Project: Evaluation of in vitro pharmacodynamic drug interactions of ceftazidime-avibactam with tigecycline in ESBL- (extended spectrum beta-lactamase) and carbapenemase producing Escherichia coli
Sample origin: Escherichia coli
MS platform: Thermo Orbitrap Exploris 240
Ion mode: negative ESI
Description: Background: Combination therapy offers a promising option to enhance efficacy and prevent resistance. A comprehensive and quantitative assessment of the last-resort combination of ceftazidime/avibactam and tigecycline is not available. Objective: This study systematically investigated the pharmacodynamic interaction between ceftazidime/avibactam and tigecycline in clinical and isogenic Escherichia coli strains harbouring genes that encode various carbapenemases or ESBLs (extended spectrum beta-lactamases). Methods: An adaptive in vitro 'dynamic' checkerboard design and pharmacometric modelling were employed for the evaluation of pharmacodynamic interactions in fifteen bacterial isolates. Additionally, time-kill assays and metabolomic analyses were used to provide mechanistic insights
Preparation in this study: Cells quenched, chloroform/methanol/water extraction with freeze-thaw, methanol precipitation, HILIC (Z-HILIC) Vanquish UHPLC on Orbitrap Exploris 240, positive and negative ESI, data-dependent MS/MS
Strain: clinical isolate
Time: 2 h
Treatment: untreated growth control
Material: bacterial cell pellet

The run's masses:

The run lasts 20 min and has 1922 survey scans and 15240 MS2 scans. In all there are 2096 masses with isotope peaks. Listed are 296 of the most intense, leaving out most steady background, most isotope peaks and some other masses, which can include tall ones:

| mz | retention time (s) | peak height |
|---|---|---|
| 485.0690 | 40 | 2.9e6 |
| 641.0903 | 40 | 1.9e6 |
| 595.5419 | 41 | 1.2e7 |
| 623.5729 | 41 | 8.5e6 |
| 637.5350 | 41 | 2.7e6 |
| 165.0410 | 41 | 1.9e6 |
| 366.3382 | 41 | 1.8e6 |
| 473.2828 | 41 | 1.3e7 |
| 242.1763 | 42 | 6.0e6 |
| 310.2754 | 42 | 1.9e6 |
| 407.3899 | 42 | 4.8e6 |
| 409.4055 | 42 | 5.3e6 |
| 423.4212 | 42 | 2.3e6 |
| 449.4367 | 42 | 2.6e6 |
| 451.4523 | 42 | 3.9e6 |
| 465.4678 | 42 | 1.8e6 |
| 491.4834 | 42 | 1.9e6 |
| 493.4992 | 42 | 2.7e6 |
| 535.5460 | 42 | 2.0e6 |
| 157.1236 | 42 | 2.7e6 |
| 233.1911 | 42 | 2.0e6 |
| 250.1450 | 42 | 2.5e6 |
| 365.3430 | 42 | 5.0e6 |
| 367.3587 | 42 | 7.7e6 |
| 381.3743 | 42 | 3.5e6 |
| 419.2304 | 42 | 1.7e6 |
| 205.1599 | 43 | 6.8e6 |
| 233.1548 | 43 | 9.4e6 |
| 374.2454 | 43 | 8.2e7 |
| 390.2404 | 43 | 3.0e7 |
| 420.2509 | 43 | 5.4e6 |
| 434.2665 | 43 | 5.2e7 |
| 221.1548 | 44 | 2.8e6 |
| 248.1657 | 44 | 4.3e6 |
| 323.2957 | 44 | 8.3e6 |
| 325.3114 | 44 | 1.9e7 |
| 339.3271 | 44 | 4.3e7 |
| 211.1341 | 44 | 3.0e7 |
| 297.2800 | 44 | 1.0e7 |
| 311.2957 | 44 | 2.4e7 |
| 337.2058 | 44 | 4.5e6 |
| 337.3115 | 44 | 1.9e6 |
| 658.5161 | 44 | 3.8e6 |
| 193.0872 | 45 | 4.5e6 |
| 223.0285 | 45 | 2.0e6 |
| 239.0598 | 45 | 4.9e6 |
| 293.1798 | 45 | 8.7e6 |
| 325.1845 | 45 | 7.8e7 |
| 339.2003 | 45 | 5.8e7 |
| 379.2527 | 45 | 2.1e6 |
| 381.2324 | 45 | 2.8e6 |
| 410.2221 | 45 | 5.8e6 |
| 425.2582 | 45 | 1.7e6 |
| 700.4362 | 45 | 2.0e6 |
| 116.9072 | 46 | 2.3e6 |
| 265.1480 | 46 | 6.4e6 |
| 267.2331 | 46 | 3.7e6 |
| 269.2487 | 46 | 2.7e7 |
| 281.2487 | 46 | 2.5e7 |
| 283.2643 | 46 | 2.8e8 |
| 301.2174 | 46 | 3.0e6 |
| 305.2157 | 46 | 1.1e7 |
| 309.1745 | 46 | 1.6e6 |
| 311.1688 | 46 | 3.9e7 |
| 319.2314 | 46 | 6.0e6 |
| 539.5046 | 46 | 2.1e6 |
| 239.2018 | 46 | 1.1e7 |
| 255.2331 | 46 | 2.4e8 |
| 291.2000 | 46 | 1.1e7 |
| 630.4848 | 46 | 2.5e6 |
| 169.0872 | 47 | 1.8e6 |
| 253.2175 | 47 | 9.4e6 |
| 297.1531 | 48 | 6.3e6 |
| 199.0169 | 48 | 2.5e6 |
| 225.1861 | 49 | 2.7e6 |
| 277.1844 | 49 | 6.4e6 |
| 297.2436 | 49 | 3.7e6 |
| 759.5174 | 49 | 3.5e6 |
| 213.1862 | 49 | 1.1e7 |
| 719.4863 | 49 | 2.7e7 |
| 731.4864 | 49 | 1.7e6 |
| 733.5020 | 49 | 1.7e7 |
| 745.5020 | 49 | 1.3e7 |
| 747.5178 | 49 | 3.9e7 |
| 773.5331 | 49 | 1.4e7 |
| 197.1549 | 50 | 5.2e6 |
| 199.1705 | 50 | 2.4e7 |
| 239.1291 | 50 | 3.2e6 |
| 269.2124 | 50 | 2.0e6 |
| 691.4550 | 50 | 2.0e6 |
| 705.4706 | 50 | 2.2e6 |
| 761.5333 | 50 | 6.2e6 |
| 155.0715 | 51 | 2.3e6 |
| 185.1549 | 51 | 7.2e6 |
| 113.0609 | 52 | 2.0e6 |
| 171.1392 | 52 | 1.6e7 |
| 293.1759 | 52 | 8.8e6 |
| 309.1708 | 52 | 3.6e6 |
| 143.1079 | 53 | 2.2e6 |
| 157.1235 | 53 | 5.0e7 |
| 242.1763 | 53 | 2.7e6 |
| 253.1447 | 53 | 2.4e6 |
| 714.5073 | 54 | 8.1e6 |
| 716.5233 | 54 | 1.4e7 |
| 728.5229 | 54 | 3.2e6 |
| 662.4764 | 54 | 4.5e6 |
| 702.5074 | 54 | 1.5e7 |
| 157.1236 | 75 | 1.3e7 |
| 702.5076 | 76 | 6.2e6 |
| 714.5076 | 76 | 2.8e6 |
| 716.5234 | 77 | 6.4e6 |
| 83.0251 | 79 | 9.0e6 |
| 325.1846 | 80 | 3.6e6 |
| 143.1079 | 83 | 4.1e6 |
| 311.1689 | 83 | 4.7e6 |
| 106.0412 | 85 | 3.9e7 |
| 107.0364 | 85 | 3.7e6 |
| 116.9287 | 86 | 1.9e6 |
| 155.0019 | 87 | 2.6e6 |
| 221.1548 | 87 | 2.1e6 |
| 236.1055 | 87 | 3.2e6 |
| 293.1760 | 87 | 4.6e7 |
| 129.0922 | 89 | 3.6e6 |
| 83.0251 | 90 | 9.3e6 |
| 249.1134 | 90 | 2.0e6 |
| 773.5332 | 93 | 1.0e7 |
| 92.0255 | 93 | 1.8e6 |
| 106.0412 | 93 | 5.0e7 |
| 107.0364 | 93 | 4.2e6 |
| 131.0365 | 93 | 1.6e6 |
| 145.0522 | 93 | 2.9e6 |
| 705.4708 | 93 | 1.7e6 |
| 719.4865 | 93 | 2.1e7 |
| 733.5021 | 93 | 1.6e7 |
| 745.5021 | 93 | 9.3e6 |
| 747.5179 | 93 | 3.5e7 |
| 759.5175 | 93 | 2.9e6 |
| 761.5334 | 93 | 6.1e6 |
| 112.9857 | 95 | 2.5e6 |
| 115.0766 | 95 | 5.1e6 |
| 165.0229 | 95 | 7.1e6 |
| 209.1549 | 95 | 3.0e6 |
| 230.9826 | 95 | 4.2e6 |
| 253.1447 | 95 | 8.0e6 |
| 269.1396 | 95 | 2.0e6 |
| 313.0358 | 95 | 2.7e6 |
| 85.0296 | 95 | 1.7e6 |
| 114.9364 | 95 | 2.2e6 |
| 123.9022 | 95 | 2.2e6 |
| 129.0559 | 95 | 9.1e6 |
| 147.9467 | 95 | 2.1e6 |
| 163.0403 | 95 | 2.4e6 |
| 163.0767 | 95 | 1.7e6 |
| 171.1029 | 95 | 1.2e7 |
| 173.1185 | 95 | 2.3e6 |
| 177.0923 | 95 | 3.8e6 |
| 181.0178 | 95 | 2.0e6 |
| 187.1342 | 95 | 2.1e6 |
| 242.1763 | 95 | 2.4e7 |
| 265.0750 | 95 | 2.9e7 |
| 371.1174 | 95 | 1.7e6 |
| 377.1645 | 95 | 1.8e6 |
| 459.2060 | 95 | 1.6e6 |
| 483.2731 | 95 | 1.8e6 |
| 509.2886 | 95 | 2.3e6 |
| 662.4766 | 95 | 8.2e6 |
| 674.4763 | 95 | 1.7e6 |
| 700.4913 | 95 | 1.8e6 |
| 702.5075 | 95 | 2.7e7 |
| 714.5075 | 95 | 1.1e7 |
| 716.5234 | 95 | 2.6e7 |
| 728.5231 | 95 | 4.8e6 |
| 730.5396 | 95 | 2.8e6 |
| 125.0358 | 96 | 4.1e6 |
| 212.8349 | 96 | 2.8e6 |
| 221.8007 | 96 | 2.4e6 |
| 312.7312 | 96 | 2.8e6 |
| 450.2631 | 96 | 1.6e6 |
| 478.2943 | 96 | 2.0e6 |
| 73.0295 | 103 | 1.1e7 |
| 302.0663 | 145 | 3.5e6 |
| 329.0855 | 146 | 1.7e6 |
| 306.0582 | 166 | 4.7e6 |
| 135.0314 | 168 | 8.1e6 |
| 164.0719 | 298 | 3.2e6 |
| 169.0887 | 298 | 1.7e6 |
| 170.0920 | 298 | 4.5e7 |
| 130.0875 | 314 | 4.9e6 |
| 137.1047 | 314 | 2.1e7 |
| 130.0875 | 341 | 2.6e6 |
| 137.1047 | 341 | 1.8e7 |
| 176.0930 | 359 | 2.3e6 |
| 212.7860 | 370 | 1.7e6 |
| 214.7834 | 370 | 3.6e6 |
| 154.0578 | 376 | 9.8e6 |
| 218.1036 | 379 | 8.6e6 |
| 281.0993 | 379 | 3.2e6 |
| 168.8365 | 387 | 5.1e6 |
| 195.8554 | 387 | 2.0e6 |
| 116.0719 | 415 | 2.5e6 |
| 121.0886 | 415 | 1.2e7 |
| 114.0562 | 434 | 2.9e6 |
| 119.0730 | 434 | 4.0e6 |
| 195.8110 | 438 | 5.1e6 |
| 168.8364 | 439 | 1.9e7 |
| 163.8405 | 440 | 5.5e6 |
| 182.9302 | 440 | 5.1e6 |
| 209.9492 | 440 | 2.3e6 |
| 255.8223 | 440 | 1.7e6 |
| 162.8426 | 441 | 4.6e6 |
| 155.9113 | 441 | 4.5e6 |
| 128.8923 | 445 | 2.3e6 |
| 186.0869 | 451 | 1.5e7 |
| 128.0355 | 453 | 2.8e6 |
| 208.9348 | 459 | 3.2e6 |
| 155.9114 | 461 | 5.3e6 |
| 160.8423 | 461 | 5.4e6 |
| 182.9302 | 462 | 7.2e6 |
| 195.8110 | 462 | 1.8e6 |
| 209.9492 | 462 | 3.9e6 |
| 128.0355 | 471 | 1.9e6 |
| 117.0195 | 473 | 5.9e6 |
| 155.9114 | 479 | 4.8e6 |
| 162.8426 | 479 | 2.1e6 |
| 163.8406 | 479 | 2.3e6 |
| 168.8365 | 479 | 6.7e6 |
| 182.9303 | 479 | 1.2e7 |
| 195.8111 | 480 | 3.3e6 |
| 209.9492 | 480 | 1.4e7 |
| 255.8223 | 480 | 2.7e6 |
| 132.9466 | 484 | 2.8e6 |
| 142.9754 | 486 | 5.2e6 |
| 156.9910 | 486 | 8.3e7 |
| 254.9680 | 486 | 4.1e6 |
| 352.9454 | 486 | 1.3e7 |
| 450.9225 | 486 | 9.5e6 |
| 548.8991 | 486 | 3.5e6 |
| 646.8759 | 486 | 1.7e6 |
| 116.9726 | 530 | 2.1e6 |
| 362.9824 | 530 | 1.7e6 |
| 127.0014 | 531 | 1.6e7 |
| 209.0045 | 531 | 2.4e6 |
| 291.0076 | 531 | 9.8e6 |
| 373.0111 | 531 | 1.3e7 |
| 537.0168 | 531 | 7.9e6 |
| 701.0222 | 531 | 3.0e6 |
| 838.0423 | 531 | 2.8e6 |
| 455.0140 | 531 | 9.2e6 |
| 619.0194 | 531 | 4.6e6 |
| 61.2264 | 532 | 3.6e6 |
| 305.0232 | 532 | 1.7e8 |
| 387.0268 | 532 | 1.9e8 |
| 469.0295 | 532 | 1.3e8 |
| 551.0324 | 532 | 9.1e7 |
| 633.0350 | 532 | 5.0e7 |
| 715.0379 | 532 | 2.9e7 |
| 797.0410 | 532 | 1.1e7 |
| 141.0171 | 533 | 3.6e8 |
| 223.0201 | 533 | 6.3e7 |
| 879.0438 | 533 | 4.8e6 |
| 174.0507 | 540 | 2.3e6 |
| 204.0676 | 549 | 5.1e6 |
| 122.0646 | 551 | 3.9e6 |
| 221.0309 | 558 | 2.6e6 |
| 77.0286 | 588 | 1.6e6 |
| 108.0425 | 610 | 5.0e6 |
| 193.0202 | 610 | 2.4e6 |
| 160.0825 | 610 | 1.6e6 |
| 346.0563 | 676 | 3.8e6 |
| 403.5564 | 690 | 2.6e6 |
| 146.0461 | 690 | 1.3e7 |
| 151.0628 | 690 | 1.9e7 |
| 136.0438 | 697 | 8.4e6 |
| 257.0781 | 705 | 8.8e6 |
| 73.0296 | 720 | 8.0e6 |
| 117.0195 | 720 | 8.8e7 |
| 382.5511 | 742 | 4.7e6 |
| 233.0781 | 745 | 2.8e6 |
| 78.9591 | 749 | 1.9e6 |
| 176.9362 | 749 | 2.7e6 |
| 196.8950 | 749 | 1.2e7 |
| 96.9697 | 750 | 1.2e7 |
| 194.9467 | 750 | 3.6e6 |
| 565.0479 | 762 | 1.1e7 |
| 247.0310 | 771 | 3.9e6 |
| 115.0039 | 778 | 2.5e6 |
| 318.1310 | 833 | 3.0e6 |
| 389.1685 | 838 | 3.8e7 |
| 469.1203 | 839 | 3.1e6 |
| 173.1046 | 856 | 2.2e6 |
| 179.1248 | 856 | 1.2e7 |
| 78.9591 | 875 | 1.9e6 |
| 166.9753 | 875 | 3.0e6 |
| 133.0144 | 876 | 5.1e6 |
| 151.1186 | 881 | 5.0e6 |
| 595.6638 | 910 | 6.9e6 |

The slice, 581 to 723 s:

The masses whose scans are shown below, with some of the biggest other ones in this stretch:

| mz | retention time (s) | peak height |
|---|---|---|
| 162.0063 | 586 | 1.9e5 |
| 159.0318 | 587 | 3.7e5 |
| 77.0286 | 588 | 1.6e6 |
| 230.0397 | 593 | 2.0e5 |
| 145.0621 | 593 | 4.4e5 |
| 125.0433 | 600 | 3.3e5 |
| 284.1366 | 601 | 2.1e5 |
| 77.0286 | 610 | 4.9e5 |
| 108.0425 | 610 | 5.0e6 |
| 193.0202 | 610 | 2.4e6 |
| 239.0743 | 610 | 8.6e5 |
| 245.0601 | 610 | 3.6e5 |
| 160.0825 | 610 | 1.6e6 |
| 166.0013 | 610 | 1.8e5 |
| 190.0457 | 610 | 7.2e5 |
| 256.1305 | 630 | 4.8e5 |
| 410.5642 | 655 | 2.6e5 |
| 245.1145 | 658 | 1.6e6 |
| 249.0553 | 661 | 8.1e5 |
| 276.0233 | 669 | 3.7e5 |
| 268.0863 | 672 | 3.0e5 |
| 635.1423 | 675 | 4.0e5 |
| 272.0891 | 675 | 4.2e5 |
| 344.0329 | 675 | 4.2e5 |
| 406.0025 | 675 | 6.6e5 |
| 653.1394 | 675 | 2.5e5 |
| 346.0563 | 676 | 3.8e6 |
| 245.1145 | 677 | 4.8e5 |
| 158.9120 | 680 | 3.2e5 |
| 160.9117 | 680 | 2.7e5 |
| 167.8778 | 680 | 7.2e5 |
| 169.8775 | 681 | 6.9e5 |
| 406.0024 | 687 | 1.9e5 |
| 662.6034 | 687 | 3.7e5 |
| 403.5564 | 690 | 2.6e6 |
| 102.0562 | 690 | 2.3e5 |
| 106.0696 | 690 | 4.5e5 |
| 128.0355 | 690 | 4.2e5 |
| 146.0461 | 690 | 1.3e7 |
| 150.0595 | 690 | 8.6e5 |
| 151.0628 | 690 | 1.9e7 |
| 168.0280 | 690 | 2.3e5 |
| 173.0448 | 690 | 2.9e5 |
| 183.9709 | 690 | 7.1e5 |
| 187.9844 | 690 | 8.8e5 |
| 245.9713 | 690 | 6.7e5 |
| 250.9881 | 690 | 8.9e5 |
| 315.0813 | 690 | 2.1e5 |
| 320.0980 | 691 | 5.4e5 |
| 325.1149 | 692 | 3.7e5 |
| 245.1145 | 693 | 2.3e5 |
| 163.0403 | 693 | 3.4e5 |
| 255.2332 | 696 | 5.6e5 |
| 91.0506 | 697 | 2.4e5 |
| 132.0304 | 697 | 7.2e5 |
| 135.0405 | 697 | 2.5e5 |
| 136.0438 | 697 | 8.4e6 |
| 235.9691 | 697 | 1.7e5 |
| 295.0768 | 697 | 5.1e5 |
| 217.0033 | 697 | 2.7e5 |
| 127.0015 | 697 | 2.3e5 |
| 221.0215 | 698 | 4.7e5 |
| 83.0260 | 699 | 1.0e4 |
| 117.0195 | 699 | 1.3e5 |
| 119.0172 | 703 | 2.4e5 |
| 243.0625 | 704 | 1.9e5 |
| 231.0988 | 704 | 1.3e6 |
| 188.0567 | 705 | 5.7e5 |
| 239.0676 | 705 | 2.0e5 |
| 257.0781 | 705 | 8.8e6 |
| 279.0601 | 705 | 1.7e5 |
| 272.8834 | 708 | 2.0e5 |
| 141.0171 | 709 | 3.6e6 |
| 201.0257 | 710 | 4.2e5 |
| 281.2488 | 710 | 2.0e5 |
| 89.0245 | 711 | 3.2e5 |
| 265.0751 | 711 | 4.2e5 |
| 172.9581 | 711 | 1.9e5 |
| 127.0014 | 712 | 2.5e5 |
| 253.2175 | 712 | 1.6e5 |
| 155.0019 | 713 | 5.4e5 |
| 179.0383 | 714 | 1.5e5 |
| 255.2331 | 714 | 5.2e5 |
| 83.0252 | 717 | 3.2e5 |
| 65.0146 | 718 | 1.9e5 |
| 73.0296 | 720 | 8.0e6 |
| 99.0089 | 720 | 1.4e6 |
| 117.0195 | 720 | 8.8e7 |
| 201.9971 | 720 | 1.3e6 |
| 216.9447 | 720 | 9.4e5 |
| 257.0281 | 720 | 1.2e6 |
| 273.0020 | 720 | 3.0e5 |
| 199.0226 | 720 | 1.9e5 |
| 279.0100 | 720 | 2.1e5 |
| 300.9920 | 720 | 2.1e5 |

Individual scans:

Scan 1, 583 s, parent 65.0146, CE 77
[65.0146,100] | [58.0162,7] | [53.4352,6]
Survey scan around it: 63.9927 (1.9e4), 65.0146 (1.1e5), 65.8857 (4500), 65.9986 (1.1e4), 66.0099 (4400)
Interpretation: Composition C3HN2-; not identified further. This scan alone may not settle the call.

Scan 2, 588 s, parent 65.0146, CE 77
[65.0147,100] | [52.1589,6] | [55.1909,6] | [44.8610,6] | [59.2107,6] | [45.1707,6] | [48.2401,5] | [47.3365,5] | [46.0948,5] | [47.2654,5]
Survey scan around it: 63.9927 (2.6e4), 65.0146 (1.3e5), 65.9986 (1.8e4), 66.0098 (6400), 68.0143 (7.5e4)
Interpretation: Ion C3HN2-, likely [M-H]- of C3H2N2; structure open.

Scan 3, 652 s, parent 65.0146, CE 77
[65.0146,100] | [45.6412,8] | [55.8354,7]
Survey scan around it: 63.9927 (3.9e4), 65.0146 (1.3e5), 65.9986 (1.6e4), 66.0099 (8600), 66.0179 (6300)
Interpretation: Composition C3HN2-; not identified further. This scan alone may not settle the call.

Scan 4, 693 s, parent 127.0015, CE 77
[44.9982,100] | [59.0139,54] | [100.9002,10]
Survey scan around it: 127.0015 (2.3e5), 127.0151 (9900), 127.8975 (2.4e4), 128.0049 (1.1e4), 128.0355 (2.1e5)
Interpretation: Reads as salt cluster ion (C3H4O4Na-).

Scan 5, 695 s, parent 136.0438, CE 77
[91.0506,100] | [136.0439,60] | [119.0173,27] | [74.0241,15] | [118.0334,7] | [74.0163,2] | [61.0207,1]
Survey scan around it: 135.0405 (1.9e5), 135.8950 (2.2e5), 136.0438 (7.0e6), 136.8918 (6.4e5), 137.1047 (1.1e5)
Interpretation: Best ion formula, uncertain: C4H10NO2S-.

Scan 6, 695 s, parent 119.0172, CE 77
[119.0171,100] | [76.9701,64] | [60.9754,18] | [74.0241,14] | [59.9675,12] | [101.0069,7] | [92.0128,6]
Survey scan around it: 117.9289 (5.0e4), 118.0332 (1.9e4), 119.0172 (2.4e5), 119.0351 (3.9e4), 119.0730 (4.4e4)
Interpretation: Best ion formula, uncertain: C4H7O2S-. Class: Sulfonyls.
Assigned peaks:
60.9754 CHOS- loss of C3H6O
76.9701 CHO2S- loss of C3H6
101.0069 C4H5OS- loss of H2O
119.0171 C4H7O2S- precursor

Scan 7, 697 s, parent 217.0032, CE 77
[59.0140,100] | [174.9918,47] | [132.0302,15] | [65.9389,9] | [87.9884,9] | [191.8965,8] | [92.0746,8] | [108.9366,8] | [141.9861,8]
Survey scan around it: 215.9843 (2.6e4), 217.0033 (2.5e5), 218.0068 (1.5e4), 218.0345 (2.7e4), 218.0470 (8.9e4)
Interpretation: Mass differences fit C2H2O to 174.9918. Formula: undetermined. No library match.

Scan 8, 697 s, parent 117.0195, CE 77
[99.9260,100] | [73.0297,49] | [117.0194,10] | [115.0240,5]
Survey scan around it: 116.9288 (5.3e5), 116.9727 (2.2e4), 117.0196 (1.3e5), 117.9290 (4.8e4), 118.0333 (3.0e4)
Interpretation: Composition C4H5O4-; not identified further. The spectrum may be mixed.

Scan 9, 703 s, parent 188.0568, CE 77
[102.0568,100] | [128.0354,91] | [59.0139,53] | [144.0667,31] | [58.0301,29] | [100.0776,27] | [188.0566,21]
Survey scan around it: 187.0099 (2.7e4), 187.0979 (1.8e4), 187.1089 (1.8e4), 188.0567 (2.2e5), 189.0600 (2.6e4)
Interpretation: [M-H]- of N-acetyl-dl-glutamic acid (C7H11NO5); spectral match. CC(=O)NC(CCC(=O)O)C(=O)O Isomers are not excluded. Class: Organic acids and derivatives > Carboxylic acids and derivatives.
Assigned peaks:
58.0301 C2H4NO-
59.0139 C2H3O2- acetate or sugar cross-ring ion
100.0776 C5H10NO- loss of C2O4
102.0568 C4H8NO2- loss of C3H2O3
128.0354 C5H6NO3- (*CC(NC(C)=O)C(=O)O)
144.0667 C6H10NO3- loss of CO2
188.0566 C7H10NO5- precursor

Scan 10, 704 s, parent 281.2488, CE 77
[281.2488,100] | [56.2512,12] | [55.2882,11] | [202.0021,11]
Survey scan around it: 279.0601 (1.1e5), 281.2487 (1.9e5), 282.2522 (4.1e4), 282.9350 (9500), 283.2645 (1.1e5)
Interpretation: Composition C18H33O2-; not identified further. This scan alone may not settle the call.

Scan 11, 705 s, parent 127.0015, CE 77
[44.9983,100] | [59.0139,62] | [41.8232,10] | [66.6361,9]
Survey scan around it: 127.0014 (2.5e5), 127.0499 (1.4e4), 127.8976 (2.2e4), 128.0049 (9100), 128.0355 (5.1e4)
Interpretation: Reads as salt cluster ion (C3H4O4Na-).

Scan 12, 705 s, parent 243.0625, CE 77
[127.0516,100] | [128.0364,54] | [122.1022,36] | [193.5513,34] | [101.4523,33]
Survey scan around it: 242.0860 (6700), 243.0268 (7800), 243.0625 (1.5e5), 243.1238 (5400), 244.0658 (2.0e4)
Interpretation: Composition C9H11N2O6-; not identified further. Class: Carboxylic acids and derivatives.
Candidates for C9H12N2O6 [M-H]-, with the chance of each:
CN1CC(=O)NCC(=O)OCC(=O)OCC1=O (in silico): 0.07
C=COC(=O)C(=O)NC(CCC(N)=O)C(=O)O (in silico): 0.03
CC1NC(=O)COC(=O)COC(=O)CNC1=O (in silico): 0.03
something else: 0.87
Assigned peaks:
127.0516 C5H7N2O2-
128.0364 C5H6NO3-

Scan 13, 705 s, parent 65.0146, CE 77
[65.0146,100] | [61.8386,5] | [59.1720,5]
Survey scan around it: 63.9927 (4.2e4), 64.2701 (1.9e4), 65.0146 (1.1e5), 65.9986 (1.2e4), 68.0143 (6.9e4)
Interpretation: Composition C3HN2-; not identified further. This scan alone may not settle the call.

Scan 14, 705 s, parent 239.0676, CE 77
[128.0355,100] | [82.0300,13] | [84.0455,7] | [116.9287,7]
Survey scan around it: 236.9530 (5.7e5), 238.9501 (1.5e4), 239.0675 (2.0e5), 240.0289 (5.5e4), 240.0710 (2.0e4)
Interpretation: Ion C10H11N2O5-, likely [M-H]- of C10H12N2O5; structure open.
Candidates for C10H12N2O5 [M-H]-, with the chance of each:
O=C1CCC(C(=O)OC(=O)C2CCC(=O)N2)N1: 0.32
O=C1CCC(C(=O)N2C(=O)CCC2C(=O)O)N1: 0.12
O=C1CCCN1C(=O)OC(=O)N1CCCC1=O: 0.03
something else: 0.53
Assigned peaks:
82.0300 C4H4NO-
84.0455 C4H6NO-
128.0355 C5H6NO3-

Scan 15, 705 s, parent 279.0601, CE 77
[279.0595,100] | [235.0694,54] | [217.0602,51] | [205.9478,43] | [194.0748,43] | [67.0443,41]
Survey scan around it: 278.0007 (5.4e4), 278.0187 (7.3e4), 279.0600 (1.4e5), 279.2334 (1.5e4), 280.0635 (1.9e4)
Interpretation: Comes out with scan 12, and together they fit one molecule, C8H10N2O4, as [M+HCOO]- there and [M-H+CH3COONa]- here. The ion is then C10H12N2NaO6-.

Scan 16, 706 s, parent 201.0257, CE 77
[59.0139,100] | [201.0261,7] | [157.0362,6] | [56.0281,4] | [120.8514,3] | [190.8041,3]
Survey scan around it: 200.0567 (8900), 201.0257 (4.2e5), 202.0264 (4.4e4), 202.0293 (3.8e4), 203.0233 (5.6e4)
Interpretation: Tentative formulas, best first: C5H13O4S2- 0.12. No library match.

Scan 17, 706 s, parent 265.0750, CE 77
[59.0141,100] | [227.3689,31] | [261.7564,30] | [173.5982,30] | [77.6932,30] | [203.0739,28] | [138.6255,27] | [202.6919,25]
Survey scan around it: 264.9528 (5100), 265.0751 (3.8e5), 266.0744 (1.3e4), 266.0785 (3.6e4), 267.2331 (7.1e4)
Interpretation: Best ion formula, uncertain: C10H17O6S-. This scan alone may not settle the call. Much of the strong signal is not assigned to this ion.

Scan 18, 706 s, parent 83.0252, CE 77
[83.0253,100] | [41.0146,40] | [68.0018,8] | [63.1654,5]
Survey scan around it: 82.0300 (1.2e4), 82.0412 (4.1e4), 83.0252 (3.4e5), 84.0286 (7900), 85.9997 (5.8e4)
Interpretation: Ion C3H3N2O-, likely [M-H]- of C3H4N2O; structure open.
Candidates for C3H4N2O [M-H]-, with the chance of each:
N-cyanoacetamide, CC(=O)NC#N: 0.39
something else: 0.61
Assigned peaks:
68.0018 C2N2O-•
83.0253 C3H3N2O- precursor

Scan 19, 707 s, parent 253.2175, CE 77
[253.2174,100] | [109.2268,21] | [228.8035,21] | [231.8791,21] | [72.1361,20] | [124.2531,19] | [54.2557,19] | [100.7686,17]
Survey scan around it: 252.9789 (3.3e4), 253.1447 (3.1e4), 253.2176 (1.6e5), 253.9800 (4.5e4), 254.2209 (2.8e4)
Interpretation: Composition C16H29O2-; not identified further. This scan alone may not settle the call. Much of the strong signal is not assigned to this ion.

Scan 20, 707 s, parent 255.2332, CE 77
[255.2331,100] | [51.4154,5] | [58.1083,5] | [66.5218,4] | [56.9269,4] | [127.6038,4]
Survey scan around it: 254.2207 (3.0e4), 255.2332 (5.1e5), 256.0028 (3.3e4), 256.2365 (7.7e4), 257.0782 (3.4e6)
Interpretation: Best ion formula, uncertain: C16H31O2-. This scan alone may not settle the call.

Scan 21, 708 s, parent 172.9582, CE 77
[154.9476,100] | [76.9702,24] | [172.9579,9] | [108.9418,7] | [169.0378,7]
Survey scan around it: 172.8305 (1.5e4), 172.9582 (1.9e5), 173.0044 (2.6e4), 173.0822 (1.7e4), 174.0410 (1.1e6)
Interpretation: Best ion formula, uncertain: C2H5O5S2-. This scan alone may not settle the call.
Assigned peaks:
76.9702 CHO2S- loss of CH4O3S
108.9418 CHO2S2- loss of CH2O2 + H2O
154.9476 C2H3O4S2- loss of H2O
172.9579 C2H5O5S2- precursor

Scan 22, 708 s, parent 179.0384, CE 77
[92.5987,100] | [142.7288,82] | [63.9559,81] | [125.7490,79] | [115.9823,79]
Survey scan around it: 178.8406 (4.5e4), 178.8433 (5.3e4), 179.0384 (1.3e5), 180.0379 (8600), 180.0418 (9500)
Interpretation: Best ion formula, uncertain: C6H11O4S-. Another ion of the same compound would help confirm this. Much of the strong signal is not assigned to this ion.

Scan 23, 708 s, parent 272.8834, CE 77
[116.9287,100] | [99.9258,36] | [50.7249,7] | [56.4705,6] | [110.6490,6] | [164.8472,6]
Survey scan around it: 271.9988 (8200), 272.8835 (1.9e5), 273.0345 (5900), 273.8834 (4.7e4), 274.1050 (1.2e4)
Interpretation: Likely inorganic or metal-containing ion. This scan alone may not settle the call.

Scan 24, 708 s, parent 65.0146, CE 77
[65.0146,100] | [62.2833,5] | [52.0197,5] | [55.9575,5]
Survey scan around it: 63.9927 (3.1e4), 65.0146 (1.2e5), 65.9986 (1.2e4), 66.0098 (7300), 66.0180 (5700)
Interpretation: Best ion formula, uncertain: C3HN2-. This scan alone may not settle the call.

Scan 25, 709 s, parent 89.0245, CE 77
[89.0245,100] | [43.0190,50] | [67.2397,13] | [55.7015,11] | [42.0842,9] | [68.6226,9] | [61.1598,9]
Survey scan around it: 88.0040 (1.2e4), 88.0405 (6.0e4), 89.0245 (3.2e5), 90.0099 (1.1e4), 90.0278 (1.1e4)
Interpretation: Composition C3H5O3-; not identified further. This scan alone may not settle the call.

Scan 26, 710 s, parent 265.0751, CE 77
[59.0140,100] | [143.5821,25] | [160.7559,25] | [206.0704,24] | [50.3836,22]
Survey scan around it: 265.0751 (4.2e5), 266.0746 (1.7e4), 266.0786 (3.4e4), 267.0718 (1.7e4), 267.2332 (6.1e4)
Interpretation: Composition C10H17O6S-; not identified further. This scan alone may not settle the call.
Assigned peaks:
59.0140 C2H3O2-

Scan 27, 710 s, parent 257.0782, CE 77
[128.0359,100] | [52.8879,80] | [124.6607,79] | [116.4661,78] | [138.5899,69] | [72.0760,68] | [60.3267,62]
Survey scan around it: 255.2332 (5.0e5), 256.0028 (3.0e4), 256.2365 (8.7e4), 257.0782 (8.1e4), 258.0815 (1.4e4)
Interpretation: Comes out with scan 12, and together they fit one molecule, C8H10N2O4, as [M+HCOO]- there and [M+CH3COO]- here. So this ion is probably C10H13N2O6-.

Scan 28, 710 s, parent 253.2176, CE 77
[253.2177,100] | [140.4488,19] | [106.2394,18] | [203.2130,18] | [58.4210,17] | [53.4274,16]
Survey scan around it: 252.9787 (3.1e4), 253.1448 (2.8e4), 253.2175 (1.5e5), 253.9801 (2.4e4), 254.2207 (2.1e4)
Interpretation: Composition C16H29O2-; not identified further. This scan alone may not settle the call.

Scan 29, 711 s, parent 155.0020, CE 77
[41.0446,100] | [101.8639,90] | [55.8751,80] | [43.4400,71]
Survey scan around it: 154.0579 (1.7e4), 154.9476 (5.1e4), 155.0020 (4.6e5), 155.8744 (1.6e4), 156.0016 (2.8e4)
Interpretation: Best ion formula, uncertain: C3H7O5S-. This scan alone may not settle the call.

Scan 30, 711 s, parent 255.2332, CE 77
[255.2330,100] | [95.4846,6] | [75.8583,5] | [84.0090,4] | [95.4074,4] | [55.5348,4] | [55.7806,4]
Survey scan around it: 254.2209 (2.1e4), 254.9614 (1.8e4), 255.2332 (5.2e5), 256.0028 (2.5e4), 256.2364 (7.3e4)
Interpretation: Composition C16H31O2-; not identified further. This scan alone may not settle the call.

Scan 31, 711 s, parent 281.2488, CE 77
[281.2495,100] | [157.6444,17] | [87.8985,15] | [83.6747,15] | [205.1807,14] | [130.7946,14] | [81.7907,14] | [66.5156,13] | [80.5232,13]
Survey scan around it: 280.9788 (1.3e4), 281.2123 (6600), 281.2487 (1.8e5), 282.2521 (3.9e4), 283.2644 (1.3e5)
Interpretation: Composition C18H33O2-; not identified further. This scan alone may not settle the call. Much of the strong signal is not assigned to this ion.

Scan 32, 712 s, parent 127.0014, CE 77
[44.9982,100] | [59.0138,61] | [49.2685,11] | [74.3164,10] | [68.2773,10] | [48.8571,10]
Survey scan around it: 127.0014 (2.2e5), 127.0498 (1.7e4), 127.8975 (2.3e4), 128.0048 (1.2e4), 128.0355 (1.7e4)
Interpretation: Reads as salt cluster ion (C3H4O4Na-).

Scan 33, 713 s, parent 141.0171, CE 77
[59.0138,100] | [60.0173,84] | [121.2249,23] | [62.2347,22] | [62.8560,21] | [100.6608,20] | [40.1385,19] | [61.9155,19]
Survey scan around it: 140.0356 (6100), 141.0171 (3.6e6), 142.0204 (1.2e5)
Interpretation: Best ion formula, uncertain: C4H6NaO4-. Another ion of the same compound would help confirm this. Much of the strong signal is not assigned to this ion.

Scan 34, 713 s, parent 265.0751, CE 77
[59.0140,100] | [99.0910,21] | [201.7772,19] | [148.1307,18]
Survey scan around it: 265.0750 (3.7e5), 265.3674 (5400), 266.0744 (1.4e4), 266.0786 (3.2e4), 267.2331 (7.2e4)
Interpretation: Composition C10H17O6S-; not identified further. This scan alone may not settle the call.
Assigned peaks:
59.0140 C2H3O2-

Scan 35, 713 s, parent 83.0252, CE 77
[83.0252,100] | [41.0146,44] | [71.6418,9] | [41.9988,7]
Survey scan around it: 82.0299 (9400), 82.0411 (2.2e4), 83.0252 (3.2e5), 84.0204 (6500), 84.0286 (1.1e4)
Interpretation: Ion C3H3N2O-, likely [M-H]- of C3H4N2O; structure open.
Candidates for C3H4N2O [M-H]-, with the chance of each:
N-cyanoacetamide, CC(=O)NC#N: 0.35
something else: 0.65
Assigned peaks:
41.9988 CNO- loss of C2H3N
83.0252 C3H3N2O- precursor

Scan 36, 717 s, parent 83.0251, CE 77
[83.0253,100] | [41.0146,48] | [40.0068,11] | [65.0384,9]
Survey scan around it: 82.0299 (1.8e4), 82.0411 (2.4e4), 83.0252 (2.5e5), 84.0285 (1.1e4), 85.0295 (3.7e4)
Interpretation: Composition C3H3N2O-; not identified further.

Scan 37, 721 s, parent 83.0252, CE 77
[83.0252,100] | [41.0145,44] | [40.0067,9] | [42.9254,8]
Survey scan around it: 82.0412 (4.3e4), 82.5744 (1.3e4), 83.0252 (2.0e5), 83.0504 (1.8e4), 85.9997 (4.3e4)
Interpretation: Composition C3H3N2O-; not identified further.
Candidates for C3H4N2O [M-H]-, with the chance of each:
1,3-Dihydroimidazol-2-one, O=c1[nH]cc[nH]1: 0.28
Cyanoacetamide, N#CCC(N)=O: 0.04
4H-1,3-oxazol-5-imine, N=C1CN=CO1: 0.04
something else: 0.64

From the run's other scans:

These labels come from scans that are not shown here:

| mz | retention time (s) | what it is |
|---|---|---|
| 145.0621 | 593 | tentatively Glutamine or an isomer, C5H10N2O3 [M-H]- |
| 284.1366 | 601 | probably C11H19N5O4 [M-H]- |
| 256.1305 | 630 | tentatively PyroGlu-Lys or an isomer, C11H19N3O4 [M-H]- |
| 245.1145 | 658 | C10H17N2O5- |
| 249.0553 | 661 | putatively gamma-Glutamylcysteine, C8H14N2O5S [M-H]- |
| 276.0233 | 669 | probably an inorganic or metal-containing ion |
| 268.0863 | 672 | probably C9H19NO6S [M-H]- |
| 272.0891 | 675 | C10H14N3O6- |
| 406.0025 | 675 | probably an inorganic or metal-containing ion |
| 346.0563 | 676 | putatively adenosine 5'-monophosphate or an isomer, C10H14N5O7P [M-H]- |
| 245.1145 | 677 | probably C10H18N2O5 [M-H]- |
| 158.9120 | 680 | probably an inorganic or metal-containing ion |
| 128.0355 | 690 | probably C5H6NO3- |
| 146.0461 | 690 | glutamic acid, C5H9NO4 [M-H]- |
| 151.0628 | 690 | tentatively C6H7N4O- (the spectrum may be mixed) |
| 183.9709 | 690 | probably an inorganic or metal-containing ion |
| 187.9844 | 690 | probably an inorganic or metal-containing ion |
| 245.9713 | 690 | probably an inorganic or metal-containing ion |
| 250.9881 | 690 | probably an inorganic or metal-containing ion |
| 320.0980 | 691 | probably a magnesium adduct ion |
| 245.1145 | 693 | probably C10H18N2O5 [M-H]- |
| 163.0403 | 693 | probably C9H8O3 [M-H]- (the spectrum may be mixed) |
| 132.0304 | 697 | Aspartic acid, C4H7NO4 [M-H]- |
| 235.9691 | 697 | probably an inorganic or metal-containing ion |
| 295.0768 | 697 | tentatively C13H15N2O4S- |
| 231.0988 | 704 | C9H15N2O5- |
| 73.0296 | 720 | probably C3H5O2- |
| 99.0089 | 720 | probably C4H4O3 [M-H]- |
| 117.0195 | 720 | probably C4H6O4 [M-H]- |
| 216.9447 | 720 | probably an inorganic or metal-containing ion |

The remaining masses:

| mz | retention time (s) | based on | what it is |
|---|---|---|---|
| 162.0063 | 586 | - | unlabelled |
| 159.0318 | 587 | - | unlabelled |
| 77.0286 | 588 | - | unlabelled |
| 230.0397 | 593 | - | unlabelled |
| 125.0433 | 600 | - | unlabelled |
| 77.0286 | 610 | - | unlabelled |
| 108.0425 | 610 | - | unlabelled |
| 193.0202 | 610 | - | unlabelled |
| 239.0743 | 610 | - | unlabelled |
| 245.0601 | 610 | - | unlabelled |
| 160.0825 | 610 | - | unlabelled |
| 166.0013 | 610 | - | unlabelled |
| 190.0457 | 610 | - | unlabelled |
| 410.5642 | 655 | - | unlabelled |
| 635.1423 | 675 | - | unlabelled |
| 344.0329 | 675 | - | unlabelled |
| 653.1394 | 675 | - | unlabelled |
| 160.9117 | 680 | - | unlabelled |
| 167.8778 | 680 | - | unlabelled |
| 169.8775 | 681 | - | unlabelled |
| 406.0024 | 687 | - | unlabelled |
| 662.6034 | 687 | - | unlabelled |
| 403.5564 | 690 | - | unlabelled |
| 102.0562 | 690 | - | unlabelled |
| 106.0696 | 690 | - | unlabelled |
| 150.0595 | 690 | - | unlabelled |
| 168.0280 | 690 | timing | probably [M+Na-2H]- of the molecule that gives 146.0461 (glutamic acid) |
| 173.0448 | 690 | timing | probably [M+Na-2H]- of the molecule that gives 151.0628 (tentatively C6H8N4O) |
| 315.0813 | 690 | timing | probably [2M+Na-2H]- of the molecule that gives 146.0461 (glutamic acid) |
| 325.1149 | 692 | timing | probably [2M+Na-2H]- of the molecule that gives 151.0628 (tentatively C6H8N4O) |
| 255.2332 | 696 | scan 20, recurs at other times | tentatively C16H31O2- (perhaps background, or a peak's tail) |
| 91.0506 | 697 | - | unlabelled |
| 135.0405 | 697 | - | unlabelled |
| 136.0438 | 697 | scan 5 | tentatively C4H10NO2S- |
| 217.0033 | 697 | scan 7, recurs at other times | unlabelled (perhaps background, or a peak's tail) |
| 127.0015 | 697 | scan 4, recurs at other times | probably a salt cluster ion (perhaps background, or a peak's tail) |
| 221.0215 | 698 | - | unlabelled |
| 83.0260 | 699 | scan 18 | probably C3H4N2O [M-H]- |
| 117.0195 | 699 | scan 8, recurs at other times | probably C4H5O4- (the spectrum may be mixed) (perhaps background, or a peak's tail) |
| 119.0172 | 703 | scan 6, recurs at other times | tentatively C4H7O2S- (perhaps background, or a peak's tail) |
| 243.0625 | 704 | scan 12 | C9H11N2O6-, which with 257.0781 and 279.0601 fits [M+HCOO]- of C8H10N2O4 |
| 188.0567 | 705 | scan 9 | putatively N-acetyl-dl-glutamic acid, C7H11NO5 [M-H]- |
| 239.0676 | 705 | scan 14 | probably C10H12N2O5 [M-H]- |
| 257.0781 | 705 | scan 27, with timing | probably [M+CH3COO]- of the molecule that gives 243.0625 (C8H10N2O4) |
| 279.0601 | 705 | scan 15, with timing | probably [M-H+CH3COONa]- of the molecule that gives 243.0625 (C8H10N2O4) |
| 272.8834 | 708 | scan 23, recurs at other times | probably an inorganic or metal-containing ion (perhaps background, or a peak's tail) |
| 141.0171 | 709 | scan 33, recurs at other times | tentatively C4H6NaO4- (the spectrum may be mixed) (perhaps background, or a peak's tail) |
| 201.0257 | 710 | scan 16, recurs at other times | unlabelled (perhaps background, or a peak's tail) |
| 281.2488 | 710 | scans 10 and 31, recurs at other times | probably C18H33O2- (perhaps background, or a peak's tail) |
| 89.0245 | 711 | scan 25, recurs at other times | probably C3H5O3- (perhaps background, or a peak's tail) |
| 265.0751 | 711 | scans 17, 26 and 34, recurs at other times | tentatively C10H17O6S- (the spectrum may be mixed) (perhaps background, or a peak's tail) |
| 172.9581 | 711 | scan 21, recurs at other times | tentatively C2H5O5S2- (perhaps background, or a peak's tail) |
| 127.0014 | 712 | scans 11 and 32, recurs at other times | probably a salt cluster ion (perhaps background, or a peak's tail) |
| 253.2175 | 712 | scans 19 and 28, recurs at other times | probably C16H29O2- (the spectrum may be mixed) (perhaps background, or a peak's tail) |
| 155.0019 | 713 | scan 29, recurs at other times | tentatively C3H7O5S- (perhaps background, or a peak's tail) |
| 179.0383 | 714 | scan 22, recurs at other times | tentatively C6H11O4S- (the spectrum may be mixed) (perhaps background, or a peak's tail) |
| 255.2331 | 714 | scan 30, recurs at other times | probably C16H31O2- (perhaps background, or a peak's tail) |
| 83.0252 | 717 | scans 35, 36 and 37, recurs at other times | probably C3H4N2O [M-H]- (perhaps background, or a peak's tail) |
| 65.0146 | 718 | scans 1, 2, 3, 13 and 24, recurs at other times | probably C3H2N2 [M-H]- (perhaps background, or a peak's tail) |
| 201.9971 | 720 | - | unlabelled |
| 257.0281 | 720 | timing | probably [2M+Na-2H]- of the molecule that gives 117.0195 (C4H6O4) |
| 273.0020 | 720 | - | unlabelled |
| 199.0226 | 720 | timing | probably [M-H+CH3COONa]- of the molecule that gives 117.0195 (C4H6O4) |
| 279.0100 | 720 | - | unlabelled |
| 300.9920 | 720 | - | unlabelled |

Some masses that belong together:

- At 690 s, 3 masses probably come from one molecule, glutamic acid (C5H9NO4): 146.0461 [M-H]-, 168.0280 [M+Na-2H]- and 315.0813 [2M+Na-2H]-.
- At 690 s, 3 masses probably come from one molecule, C6H8N4O: 151.0628 [M-H]-, 173.0448 [M+Na-2H]- and 325.1149 [2M+Na-2H]-.
- At 704 s, 3 masses probably come from one molecule, C8H10N2O4: 243.0625 [M+HCOO]-, 257.0781 [M+CH3COO]- and 279.0601 [M-H+CH3COONa]-.
- At 720 s, 3 masses probably come from one molecule, C4H6O4: 117.0195 [M-H]-, 199.0226 [M-H+CH3COONa]- and 257.0281 [2M+Na-2H]-.